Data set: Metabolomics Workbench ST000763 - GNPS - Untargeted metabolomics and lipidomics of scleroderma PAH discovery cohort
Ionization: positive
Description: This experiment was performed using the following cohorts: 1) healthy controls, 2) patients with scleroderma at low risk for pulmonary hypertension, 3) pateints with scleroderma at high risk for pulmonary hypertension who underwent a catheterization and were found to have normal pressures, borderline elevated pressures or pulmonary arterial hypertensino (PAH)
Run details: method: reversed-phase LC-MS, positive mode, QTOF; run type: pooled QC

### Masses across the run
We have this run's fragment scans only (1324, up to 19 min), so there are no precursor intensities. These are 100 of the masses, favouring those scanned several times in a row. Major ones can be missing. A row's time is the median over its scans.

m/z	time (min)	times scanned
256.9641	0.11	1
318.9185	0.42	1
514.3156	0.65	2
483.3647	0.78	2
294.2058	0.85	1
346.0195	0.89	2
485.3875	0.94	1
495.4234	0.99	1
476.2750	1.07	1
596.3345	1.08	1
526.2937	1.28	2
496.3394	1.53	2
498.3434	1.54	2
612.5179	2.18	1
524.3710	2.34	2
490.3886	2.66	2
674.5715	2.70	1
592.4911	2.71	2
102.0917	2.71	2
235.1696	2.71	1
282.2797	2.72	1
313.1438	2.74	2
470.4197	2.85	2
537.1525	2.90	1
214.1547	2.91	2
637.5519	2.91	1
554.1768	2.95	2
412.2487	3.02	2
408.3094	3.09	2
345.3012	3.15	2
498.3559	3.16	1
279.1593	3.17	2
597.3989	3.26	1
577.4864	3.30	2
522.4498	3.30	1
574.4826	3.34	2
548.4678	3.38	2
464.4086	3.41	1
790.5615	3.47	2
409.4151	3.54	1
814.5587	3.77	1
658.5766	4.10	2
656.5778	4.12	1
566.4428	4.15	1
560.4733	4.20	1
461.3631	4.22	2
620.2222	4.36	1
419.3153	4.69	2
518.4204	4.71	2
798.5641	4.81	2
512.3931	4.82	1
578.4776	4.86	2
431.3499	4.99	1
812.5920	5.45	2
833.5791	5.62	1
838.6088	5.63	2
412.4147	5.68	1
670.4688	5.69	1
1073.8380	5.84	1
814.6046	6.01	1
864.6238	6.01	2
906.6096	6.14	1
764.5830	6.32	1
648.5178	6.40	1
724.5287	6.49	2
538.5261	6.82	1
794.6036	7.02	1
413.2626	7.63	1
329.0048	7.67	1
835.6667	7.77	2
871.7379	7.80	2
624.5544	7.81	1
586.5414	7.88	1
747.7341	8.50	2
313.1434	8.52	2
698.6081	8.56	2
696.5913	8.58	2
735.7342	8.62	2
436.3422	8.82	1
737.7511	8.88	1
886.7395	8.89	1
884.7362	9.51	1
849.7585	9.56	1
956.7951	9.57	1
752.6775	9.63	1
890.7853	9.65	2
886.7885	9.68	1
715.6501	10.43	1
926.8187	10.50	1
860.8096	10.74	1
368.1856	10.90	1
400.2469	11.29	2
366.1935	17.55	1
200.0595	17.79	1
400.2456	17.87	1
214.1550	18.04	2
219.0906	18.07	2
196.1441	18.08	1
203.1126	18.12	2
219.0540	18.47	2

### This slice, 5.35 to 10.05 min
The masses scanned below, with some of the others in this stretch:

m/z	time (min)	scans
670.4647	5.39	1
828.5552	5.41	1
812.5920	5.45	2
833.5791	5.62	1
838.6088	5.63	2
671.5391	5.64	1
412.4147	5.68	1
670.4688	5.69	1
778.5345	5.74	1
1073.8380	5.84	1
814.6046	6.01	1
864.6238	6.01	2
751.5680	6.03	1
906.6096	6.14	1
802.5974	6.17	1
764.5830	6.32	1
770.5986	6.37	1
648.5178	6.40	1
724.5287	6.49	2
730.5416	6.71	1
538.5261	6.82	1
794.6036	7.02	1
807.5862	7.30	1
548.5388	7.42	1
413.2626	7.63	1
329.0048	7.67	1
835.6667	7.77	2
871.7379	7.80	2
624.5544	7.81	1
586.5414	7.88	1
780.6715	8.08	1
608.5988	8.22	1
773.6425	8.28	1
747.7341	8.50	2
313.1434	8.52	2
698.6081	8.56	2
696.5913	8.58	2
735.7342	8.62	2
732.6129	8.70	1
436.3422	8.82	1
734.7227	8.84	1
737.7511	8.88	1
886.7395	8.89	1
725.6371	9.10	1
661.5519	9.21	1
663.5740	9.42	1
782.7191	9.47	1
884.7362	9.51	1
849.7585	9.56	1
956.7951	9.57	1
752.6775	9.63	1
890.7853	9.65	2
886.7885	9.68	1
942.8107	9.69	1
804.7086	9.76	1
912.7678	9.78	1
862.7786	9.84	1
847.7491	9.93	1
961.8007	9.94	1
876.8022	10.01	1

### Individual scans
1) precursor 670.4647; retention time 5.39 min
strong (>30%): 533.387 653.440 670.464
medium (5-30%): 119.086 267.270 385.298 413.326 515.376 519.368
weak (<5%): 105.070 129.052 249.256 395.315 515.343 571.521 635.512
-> Tentative composition C40H64NO7+.
Assigned peaks:
- 670.464: C40H64NO7+ (precursor)
- 653.440: C40H61O7+
- 519.368: C31H51O6+
- 515.376: C32H51O5+
- 413.326: C24H45O5+
- 119.086: C9H11+

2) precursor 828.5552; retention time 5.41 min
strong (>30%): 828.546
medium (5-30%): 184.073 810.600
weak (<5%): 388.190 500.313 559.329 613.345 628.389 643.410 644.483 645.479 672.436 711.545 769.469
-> Fragments are those of a phosphatidylcholine. Mass fits PC 40:9, C48H78NO8P, as [M+H]+. Only the total of carbons and double bonds is known.
Assigned peaks:
- 828.546: C48H79NO8P+ (precursor)
- 672.436: C39H63NO6P+
- 643.410: C38H60O6P+
- 500.313: C26H47NO6P+
- 184.073: C5H15NO4P+

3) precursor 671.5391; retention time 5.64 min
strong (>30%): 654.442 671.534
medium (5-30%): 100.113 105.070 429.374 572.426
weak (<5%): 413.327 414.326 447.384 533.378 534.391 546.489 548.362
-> Low-mass fragments fit 105.070 C8H9+, 100.113 C6H14N+. Formula: undetermined. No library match.

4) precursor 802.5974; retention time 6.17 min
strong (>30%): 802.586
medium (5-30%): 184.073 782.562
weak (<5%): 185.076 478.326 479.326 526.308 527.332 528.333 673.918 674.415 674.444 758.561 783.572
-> Likely the lipid PC 36:2;O (C44H84NO9P, [M+H]+). This scan alone may not settle the call.
Assigned peaks:
- 674.444: C35H65NO9P+
- 528.333: C24H51NO9P+
- 527.332: C25H52O9P+
- 184.073: C5H15NO4P+

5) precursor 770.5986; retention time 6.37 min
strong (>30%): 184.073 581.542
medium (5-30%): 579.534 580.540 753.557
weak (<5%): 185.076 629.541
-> Tentatively the lipid PC O-36:4 (C44H82NO7P, [M+H]+). The selected precursor is its M+2 isotope peak.

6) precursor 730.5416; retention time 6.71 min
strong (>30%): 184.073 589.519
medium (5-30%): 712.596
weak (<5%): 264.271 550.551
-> Composition C40H77NO8P+; not identified further. Class: Glycerophospholipids.
Assigned peaks:
- 589.519: C38H69O4+
- 184.073: C5H15NO4P+

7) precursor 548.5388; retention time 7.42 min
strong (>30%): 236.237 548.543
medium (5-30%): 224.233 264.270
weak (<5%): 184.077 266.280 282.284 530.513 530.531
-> Tentative composition C36H70NO2+. This ion alone may not settle the call.
Assigned peaks:
- 548.543: C36H70NO2+ (precursor)
- 530.531: C36H68NO+
- 264.270: C18H34N+
- 236.237: C16H30N+

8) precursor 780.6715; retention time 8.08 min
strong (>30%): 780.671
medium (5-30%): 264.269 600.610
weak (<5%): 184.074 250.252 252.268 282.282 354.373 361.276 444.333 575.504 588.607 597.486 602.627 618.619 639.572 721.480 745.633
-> Ion C47H90NO7+, likely [M+H-H2O]+ of C47H91NO8; structure open.
Assigned peaks:
- 780.671: C47H90NO7+ (precursor)
- 745.633: C47H85O6+
- 618.619: C41H80NO2+
- 602.627: C41H80NO+
- 600.610: C41H78NO+
- 588.607: C40H78NO+
- 575.504: C37H67O4+
- 444.333: C24H46NO6+
- 361.276: C23H37O3+
- 354.373: C23H48NO+
- 264.269: C18H34N+
- 252.268: C17H34N+
- 250.252: C17H32N+

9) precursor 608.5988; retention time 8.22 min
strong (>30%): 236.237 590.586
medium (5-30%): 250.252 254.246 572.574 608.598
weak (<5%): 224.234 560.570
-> Composition C39H78NO3+; not identified further. Class: Sphingolipids.
Assigned peaks:
- 608.598: C39H78NO3+ (precursor)
- 590.586: C39H76NO2+
- 572.574: C39H74NO+
- 250.252: C17H32N+
- 236.237: C16H30N+

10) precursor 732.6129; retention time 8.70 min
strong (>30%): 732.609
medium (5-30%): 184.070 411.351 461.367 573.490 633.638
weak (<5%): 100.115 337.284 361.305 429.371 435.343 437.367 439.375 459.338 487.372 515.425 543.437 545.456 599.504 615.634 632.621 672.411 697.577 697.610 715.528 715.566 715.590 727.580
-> Formula only (level 4): ion C45H82NO6+; adduct uncertain.
Assigned peaks:
- 732.609: C45H82NO6+ (precursor)
- 715.590: C45H79O6+
- 697.577: C45H77O5+
- 599.504: C39H67O4+
- 573.490: C37H65O4+
- 545.456: C35H61O4+
- 429.371: C29H49O2+
- 411.351: C28H45NO+•

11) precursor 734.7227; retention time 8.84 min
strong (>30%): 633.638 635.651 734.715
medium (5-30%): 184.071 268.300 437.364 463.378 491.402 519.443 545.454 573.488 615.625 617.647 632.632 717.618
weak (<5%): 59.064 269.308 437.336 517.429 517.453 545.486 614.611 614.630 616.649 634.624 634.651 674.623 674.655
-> Formula candidates: C51H92NO+ 0.19. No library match.

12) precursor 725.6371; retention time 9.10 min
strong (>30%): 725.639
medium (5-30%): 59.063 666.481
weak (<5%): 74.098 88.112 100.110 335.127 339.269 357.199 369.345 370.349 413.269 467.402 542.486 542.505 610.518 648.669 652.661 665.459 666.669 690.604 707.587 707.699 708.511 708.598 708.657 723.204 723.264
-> Tentative composition C43H85N2O6+. This ion alone may not settle the call.

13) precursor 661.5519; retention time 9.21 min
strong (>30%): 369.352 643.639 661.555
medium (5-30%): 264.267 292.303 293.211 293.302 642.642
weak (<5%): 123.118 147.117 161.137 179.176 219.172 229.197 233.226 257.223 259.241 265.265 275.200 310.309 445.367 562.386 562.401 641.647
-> Tentative composition C45H73O3+. This scan alone may not settle the call.
Assigned peaks:
- 661.555: C45H73O3+ (precursor)
- 369.352: C27H45+
- 293.211: C18H29O3+
- 275.200: C18H27O2+

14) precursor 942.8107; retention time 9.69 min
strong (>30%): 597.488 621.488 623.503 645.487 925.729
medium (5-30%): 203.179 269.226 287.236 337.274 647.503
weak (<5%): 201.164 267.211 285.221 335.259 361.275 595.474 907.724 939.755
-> Composition C57H109NNaO7+; not identified further. This ion alone may not settle the call.

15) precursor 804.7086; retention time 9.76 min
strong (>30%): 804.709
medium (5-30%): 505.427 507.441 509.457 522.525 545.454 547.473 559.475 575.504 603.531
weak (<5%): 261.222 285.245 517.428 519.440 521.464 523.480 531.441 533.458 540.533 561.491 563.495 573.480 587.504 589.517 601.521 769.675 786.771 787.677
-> Composition C50H94NO6+; not identified further.
Assigned peaks:
- 804.709: C50H94NO6+ (precursor)
- 787.677: C50H91O6+
- 769.675: C50H89O5+
- 601.521: C39H69O4+
- 589.517: C38H69O4+
- 587.504: C38H67O4+
- 575.504: C37H67O4+
- 561.491: C36H65O4+
- 559.475: C36H63O4+
- 547.473: C35H63O4+
- 545.454: C35H61O4+
- 540.533: C34H70NO3+
- 533.458: C34H61O4+
- 531.441: C34H59O4+
- 522.525: C34H68NO2+
- 519.440: C33H59O4+
- 517.428: C33H57O4+
- 509.457: C32H61O4+
- 507.441: C32H59O4+
- 505.427: C32H57O4+
- 261.222: C18H29O+

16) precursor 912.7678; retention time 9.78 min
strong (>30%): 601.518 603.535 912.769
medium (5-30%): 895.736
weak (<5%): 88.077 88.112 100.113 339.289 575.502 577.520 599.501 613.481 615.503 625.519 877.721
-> Tentative composition C57H102NO7+.
Assigned peaks:
- 912.769: C57H102NO7+ (precursor)
- 895.736: C57H99O7+
- 625.519: C41H69O4+
- 613.481: C39H65O5+
- 603.535: C39H71O4+
- 601.518: C39H69O4+
- 599.501: C39H67O4+

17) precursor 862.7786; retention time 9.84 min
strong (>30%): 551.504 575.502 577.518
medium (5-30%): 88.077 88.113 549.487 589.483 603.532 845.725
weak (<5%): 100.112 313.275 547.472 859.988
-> Low-mass fragments fit 88.113 C5H14N+, 88.077 C4H10NO+. Formula: undetermined. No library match.

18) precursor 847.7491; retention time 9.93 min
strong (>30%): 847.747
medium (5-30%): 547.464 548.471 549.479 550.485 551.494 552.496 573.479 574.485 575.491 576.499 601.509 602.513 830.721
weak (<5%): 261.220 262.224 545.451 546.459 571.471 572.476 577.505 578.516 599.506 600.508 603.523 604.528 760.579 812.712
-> Tentative composition C52H99N2O6+. This ion alone may not settle the call.
Assigned peaks:
- 847.747: C52H99N2O6+ (precursor)
- 830.721: C52H96NO6+
- 812.712: C52H94NO5+
- 604.528: C38H70NO4+
- 603.523: C38H69NO4+•
- 602.513: C38H68NO4+
- 601.509: C38H67NO4+•
- 578.516: C36H68NO4+
- 576.499: C36H66NO4+
- 575.491: C36H65NO4+•
- 574.485: C36H64NO4+
- 573.479: C36H63NO4+•
- 571.471: C32H63N2O6+
- 552.496: C34H66NO4+
- 550.485: C34H64NO4+
- 549.479: C34H63NO4+•
- 548.471: C34H62NO4+
- 547.464: C34H61NO4+•
- 545.451: C30H61N2O6+
- 261.220: C18H29O+

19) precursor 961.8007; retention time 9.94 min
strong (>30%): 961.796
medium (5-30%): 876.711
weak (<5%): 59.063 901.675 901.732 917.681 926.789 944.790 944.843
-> Tentative composition C61H105N2O6+. This ion alone may not settle the call.
Assigned peaks:
- 961.796: C61H105N2O6+ (precursor)
- 901.732: C59H97O6+
- 876.711: C56H94NO6+

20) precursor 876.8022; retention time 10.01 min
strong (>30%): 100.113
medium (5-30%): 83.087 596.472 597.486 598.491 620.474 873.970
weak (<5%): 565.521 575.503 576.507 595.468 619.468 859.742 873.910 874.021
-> Tentative composition C55H106NO6+. This scan alone may not settle the call.

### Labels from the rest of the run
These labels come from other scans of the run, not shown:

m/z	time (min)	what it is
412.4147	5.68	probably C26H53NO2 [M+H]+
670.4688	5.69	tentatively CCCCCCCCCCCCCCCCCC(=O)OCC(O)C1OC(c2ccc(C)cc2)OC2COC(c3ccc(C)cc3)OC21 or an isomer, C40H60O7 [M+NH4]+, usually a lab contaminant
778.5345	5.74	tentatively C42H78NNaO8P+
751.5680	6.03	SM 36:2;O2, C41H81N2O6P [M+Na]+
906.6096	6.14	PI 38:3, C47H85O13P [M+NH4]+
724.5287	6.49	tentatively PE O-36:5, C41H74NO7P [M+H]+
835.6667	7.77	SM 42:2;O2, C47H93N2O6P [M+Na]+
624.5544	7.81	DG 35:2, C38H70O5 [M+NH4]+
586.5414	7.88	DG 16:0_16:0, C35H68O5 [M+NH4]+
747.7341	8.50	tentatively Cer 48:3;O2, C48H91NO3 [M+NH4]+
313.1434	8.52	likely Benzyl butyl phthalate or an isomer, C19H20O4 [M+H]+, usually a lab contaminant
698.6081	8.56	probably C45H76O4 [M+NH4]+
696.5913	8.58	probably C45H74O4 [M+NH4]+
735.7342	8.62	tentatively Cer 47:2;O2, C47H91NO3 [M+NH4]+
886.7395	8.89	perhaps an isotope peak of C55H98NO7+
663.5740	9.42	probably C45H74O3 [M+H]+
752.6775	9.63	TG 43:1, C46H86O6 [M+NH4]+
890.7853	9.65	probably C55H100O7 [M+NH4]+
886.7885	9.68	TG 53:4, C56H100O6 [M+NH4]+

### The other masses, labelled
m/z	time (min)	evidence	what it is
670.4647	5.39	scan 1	tentatively C40H64NO7+
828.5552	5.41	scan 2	PC 40:9, C48H78NO8P [M+H]+
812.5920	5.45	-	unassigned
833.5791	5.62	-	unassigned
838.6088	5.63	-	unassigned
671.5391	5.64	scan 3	unassigned
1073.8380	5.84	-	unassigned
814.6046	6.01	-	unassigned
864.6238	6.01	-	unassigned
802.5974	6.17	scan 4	likely PC 36:2;O, C44H84NO9P [M+H]+
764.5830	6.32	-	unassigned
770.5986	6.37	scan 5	perhaps an isotope peak of C44H83NO7P+
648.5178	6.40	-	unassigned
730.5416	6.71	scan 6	C40H77NO8P+
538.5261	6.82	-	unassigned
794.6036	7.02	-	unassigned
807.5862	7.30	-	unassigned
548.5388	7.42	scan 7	tentatively C36H70NO2+
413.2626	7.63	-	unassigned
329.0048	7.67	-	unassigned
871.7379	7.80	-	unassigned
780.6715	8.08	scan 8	probably C47H91NO8 [M+H-H2O]+
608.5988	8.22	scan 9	C39H78NO3+
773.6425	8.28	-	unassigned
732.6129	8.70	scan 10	C45H82NO6+
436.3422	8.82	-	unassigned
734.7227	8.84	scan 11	unassigned
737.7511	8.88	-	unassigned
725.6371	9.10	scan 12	tentatively C43H85N2O6+
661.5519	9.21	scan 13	tentatively C45H73O3+
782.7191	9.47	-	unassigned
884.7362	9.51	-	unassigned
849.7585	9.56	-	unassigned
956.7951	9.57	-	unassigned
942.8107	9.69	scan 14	probably C57H109NNaO7+
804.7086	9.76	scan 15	C50H94NO6+
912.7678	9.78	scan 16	tentatively C57H102NO7+
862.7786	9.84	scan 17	unassigned
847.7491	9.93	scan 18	tentatively C52H99N2O6+
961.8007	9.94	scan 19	tentatively C61H105N2O6+
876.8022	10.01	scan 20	tentatively C55H106NO6+